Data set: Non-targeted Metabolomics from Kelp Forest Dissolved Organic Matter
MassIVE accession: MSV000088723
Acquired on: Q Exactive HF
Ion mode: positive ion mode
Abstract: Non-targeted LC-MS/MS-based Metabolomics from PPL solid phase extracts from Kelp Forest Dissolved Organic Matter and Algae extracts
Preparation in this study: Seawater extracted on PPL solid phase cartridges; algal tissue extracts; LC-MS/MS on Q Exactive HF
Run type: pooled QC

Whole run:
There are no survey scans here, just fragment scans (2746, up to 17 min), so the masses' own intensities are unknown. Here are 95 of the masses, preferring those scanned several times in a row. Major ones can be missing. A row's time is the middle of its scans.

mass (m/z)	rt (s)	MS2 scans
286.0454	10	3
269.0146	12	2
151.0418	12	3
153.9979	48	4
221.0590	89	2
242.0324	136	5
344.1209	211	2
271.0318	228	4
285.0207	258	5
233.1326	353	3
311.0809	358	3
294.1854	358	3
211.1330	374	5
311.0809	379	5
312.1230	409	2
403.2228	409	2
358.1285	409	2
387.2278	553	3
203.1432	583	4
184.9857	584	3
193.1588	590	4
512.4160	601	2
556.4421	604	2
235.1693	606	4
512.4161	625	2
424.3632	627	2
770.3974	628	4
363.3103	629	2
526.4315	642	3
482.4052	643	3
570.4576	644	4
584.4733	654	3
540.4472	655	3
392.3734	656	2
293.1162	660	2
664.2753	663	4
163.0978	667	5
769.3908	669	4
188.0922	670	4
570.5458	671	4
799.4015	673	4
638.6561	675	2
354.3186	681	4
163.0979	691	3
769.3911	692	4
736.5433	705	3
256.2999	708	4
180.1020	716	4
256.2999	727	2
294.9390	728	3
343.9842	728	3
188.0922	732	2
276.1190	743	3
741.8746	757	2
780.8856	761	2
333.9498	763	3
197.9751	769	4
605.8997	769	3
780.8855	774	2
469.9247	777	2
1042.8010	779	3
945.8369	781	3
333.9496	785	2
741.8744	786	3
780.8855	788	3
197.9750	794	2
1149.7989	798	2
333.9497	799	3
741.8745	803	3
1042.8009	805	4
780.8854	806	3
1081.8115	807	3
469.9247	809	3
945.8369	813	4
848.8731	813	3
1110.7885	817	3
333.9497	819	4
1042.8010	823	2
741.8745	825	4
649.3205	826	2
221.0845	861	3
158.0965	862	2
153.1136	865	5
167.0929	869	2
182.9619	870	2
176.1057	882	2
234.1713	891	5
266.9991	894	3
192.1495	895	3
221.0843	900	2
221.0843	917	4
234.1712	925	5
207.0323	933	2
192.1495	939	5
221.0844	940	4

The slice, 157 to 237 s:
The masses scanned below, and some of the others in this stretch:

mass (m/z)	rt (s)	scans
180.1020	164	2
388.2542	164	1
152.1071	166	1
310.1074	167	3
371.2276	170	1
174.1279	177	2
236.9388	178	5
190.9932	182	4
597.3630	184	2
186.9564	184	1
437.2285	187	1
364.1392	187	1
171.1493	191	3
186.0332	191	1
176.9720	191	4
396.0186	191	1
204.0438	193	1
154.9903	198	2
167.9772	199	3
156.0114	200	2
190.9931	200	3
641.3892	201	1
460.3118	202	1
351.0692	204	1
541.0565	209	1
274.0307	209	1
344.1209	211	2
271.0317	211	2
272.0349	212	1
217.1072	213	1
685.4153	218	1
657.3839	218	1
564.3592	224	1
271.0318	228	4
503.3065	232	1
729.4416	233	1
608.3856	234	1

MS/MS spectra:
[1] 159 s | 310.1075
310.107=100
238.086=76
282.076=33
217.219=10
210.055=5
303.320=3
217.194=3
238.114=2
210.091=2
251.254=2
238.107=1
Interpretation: Best ion formula, uncertain: C18H16NO4+. Confidence 0.58.
Annotated peaks:
- 310.107: precursor
- 282.076: C16H12NO4+ (loss of C2H4)
- 238.086: C15H12NO2+ (loss of C3H4O2)
- 210.055: C13H8NO2+

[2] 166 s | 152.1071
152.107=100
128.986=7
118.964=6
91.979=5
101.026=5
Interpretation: Ion formula C9H14NO+; adduct and structure open. This scan alone may not settle the call.

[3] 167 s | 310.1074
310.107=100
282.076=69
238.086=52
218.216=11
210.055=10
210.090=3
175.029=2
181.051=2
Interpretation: Best ion formula, uncertain: C18H16NO4+. Confidence 0.58.
Annotated peaks:
- 310.107: precursor
- 282.076: C16H12NO4+ (loss of C2H4)
- 238.086: C15H12NO2+ (loss of C3H4O2)
- 210.055: C13H8NO2+

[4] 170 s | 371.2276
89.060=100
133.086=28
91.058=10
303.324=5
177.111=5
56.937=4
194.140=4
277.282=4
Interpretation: Likely Octaethylene glycol, OCCOCCOCCOCCOCCOCCOCCOCCO (C16H34O9, [M+H]+). Confidence 0.89. Likely class: Organooxygen compounds.
Structure candidates for C16H34O9 [M+H]+, most likely first:
- Octaethylene glycol, OCCOCCOCCOCCOCCOCCOCCOCCO (89%)
- not listed (11%)
Annotated peaks:
- 133.086: C6H13O3+
- 89.060: C4H9O2+

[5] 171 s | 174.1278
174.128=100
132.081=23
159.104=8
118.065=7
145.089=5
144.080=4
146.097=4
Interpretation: 2,2,4-Trimethyl-1,2-dihydroquinoline, C12H15N, [M+H]+, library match (level 2). SMILES CC1=CC(C)(C)Nc2ccccc21. Belongs to Organoheterocyclic compounds / Quinolines and derivatives.
Annotated peaks:
- 174.128: precursor
- 159.104: C11H13N+•
- 145.089: C10H11N+•
- 144.080: C10H10N+ (loss of C2H6)
- 132.081: C9H10N+ (loss of C3H6)
- 118.065: C8H8N+ (loss of C4H8)

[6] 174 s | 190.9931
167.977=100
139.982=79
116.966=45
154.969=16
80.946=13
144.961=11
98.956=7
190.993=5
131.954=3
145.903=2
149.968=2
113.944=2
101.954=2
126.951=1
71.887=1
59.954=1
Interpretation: Reads as inorganic or metal-containing ion. Confidence 0.80.

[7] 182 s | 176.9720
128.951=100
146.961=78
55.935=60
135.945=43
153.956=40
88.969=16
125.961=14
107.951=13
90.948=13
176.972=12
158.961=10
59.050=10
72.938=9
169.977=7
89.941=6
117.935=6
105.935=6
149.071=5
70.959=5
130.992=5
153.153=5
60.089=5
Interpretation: Reads as inorganic or metal-containing ion. Confidence 0.80.

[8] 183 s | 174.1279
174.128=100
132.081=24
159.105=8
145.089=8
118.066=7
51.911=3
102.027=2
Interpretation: Tentatively 2,2,4-Trimethyl-1,2-dihydroquinoline, CC1=CC(C)(C)Nc2ccccc21 (C12H15N, [M+H]+). Confidence 0.57. Likely class: Quinolines and derivatives.
Structure candidates for C12H15N [M+H]+, most likely first:
- 2,2,4-Trimethyl-1,2-dihydroquinoline, CC1=CC(C)(C)Nc2ccccc21 (57%)
- not listed (43%)
Annotated peaks:
- 174.128: precursor
- 159.105: C11H13N+•
- 145.089: C10H11N+•
- 132.081: C9H10N+ (loss of C3H6)
- 118.066: C8H8N+ (loss of C4H8)

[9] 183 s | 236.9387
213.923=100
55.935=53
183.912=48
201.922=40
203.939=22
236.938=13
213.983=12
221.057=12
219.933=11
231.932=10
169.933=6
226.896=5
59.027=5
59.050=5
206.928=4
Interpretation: Reads as inorganic or metal-containing ion. Confidence 0.80.

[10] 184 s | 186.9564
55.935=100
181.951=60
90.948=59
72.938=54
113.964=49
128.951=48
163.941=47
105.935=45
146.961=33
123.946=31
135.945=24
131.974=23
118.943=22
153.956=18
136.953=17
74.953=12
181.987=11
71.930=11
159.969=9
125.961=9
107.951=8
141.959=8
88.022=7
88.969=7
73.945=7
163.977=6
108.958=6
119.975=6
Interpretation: Reads as inorganic or metal-containing ion. Confidence 0.80.

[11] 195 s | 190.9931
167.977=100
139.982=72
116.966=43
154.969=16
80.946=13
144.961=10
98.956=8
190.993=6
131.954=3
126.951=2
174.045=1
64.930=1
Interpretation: Reads as inorganic or metal-containing ion. Confidence 0.80.

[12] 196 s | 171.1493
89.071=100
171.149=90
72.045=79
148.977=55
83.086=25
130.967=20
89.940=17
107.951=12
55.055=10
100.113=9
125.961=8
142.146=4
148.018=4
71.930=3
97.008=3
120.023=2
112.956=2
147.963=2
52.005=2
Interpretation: Likely formula C9H18N2O ([M+H]+, ion C9H19N2O+). Confidence 0.88.
Structure candidates for C9H18N2O [M+H]+, most likely first:
- 3-Cyclohexyl-1,1-dimethylurea, CN(C)C(=O)NC1CCCCC1 (38%)
- not listed (62%)
Annotated peaks:
- 171.149: precursor
- 100.113: C6H14N+ (loss of C3H5NO)
- 89.071: C3H9N2O+ (loss of C6H10)
- 83.086: C6H11+ (loss of C3H8N2O)
- 72.045: C3H6NO+ (loss of C6H13N)
- 55.055: C4H7+

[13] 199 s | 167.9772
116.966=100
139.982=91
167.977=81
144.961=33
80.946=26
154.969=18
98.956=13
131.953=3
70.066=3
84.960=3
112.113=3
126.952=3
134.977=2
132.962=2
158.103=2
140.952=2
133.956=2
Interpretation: Reads as inorganic or metal-containing ion. Confidence 0.80.

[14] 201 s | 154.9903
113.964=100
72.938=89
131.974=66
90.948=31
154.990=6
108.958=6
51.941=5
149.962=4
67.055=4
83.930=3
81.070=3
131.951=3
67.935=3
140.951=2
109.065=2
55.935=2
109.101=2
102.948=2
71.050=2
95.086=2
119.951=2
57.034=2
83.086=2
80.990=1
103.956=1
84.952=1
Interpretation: Reads as inorganic or metal-containing ion. Confidence 0.80.

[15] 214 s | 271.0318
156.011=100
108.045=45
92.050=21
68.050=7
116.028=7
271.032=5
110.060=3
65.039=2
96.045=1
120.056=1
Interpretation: [M+H]+, C9H10N4O2S2, Cc1nnc(NS(=O)(=O)c2ccc(N)cc2)s1, sulfamethizole [level 2]. Class: Benzenoids > Benzene and substituted derivatives.
Annotated peaks:
- 271.032: precursor
- 156.011: C6H6NO2S+
- 120.056: C6H6N3+
- 116.028: C3H6N3S+
- 110.060: C6H8NO+
- 108.045: C6H6NO+
- 92.050: C6H6N+
- 68.050: C4H6N+
- 65.039: C5H5+

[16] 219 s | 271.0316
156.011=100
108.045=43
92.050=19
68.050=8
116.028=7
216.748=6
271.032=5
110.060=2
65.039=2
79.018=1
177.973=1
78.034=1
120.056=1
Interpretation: [M+H]+, C9H10N4O2S2, c1(N)ccc(S(=O)(=O)Nc2nnc(C)s2)cc1, sulfamethizole [level 2] Regioisomers cannot be ruled out by MS2. Belongs to Benzenoids > Benzene and substituted derivatives.
Annotated peaks:
- 271.032: precursor
- 156.011: C6H6NO2S+
- 120.056: C6H6N3+
- 116.028: C3H6N3S+
- 110.060: C6H8NO+
- 108.045: C6H6NO+
- 92.050: C6H6N+
- 79.018: C5H3O+
- 68.050: C4H6N+
- 65.039: C5H5+

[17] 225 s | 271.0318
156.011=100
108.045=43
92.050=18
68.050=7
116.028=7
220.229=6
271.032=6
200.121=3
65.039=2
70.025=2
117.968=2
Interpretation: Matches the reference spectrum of sulfamethizole. Formula C9H10N4O2S2, ion [M+H]+, structure Cc1nnc(NS(=O)(=O)c2ccc(N)cc2)s1. Class: Benzene and substituted derivatives.
Annotated peaks:
- 271.032: precursor
- 156.011: C6H6NO2S+
- 116.028: C3H6N3S+
- 108.045: C6H6NO+
- 92.050: C6H6N+
- 68.050: C4H6N+
- 65.039: C5H5+

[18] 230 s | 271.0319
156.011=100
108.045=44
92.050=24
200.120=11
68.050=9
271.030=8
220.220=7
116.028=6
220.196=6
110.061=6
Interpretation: [M+H]+, C9H10N4O2S2, Cc1nnc(NS(=O)(=O)c2ccc(N)cc2)s1, sulfamethizole [level 2]. Class: Benzenoids > Benzene and substituted derivatives.
Annotated peaks:
- 271.030: precursor
- 156.011: C6H6NO2S+
- 116.028: C3H6N3S+
- 110.061: C6H8NO+
- 108.045: C6H6NO+
- 92.050: C6H6N+
- 68.050: C4H6N+

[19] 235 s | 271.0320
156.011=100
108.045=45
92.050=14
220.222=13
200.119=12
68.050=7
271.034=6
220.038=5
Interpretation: Best structure, with high confidence: sulfamethizole, Cc1nnc(NS(=O)(=O)c2ccc(N)cc2)s1 (C9H10N4O2S2, [M+H]+). Confidence 0.91. Likely class: Benzene and substituted derivatives.
Structure candidates for C9H10N4O2S2 [M+H]+, most likely first:
- sulfamethizole, Cc1nnc(NS(=O)(=O)c2ccc(N)cc2)s1 (91%)
- not listed (9%)
Annotated peaks:
- 271.034: precursor
- 156.011: C6H6NO2S+
- 108.045: C6H6NO+
- 92.050: C6H6N+
- 68.050: C4H6N+

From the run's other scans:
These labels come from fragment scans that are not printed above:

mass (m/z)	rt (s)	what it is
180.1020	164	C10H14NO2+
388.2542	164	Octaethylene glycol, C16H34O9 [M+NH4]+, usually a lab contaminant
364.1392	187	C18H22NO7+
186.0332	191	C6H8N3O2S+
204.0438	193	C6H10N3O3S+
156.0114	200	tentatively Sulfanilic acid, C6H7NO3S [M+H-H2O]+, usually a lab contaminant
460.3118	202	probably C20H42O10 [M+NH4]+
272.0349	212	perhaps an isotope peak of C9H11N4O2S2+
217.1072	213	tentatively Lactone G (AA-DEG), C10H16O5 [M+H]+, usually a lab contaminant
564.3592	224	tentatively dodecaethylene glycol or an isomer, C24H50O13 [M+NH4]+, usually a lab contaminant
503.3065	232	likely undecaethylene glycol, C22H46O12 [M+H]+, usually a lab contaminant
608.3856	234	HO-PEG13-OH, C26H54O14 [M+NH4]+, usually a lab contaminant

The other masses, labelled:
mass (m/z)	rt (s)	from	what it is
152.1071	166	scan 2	probably C9H14NO+
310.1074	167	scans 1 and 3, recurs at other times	tentatively C18H16NO4+ (perhaps background, or a peak's tail)
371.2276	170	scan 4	likely Octaethylene glycol, C16H34O9 [M+H]+, usually a lab contaminant
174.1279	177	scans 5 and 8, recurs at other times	putatively 2,2,4-Trimethyl-1,2-dihydroquinoline, C12H15N [M+H]+, usually a lab contaminant (perhaps background, or a peak's tail)
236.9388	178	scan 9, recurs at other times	probably an inorganic or metal-containing ion (perhaps background, or a peak's tail)
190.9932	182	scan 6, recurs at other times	probably an inorganic or metal-containing ion (perhaps background, or a peak's tail)
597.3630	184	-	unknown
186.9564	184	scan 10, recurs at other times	probably an inorganic or metal-containing ion (perhaps background, or a peak's tail)
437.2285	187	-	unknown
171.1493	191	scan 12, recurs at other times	probably C9H18N2O [M+H]+ (perhaps background, or a peak's tail)
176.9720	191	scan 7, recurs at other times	probably an inorganic or metal-containing ion (perhaps background, or a peak's tail)
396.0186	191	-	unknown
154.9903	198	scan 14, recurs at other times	probably an inorganic or metal-containing ion (perhaps background, or a peak's tail)
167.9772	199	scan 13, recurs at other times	probably an inorganic or metal-containing ion (perhaps background, or a peak's tail)
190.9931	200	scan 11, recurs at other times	probably an inorganic or metal-containing ion (perhaps background, or a peak's tail)
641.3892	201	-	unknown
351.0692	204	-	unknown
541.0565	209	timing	probably [2M+H]+ of the molecule that gives 271.0317 (putatively sulfamethizole), often an added standard
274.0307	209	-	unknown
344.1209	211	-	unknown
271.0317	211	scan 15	putatively sulfamethizole, C9H10N4O2S2 [M+H]+, often an added standard
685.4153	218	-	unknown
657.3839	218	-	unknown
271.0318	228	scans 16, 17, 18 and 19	putatively sulfamethizole, C9H10N4O2S2 [M+H]+, often an added standard
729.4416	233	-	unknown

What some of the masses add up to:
- At 211 s, 2 masses probably come from one molecule, putatively sulfamethizole (C9H10N4O2S2), often an added standard: 271.0317 [M+H]+ and 541.0565 [2M+H]+.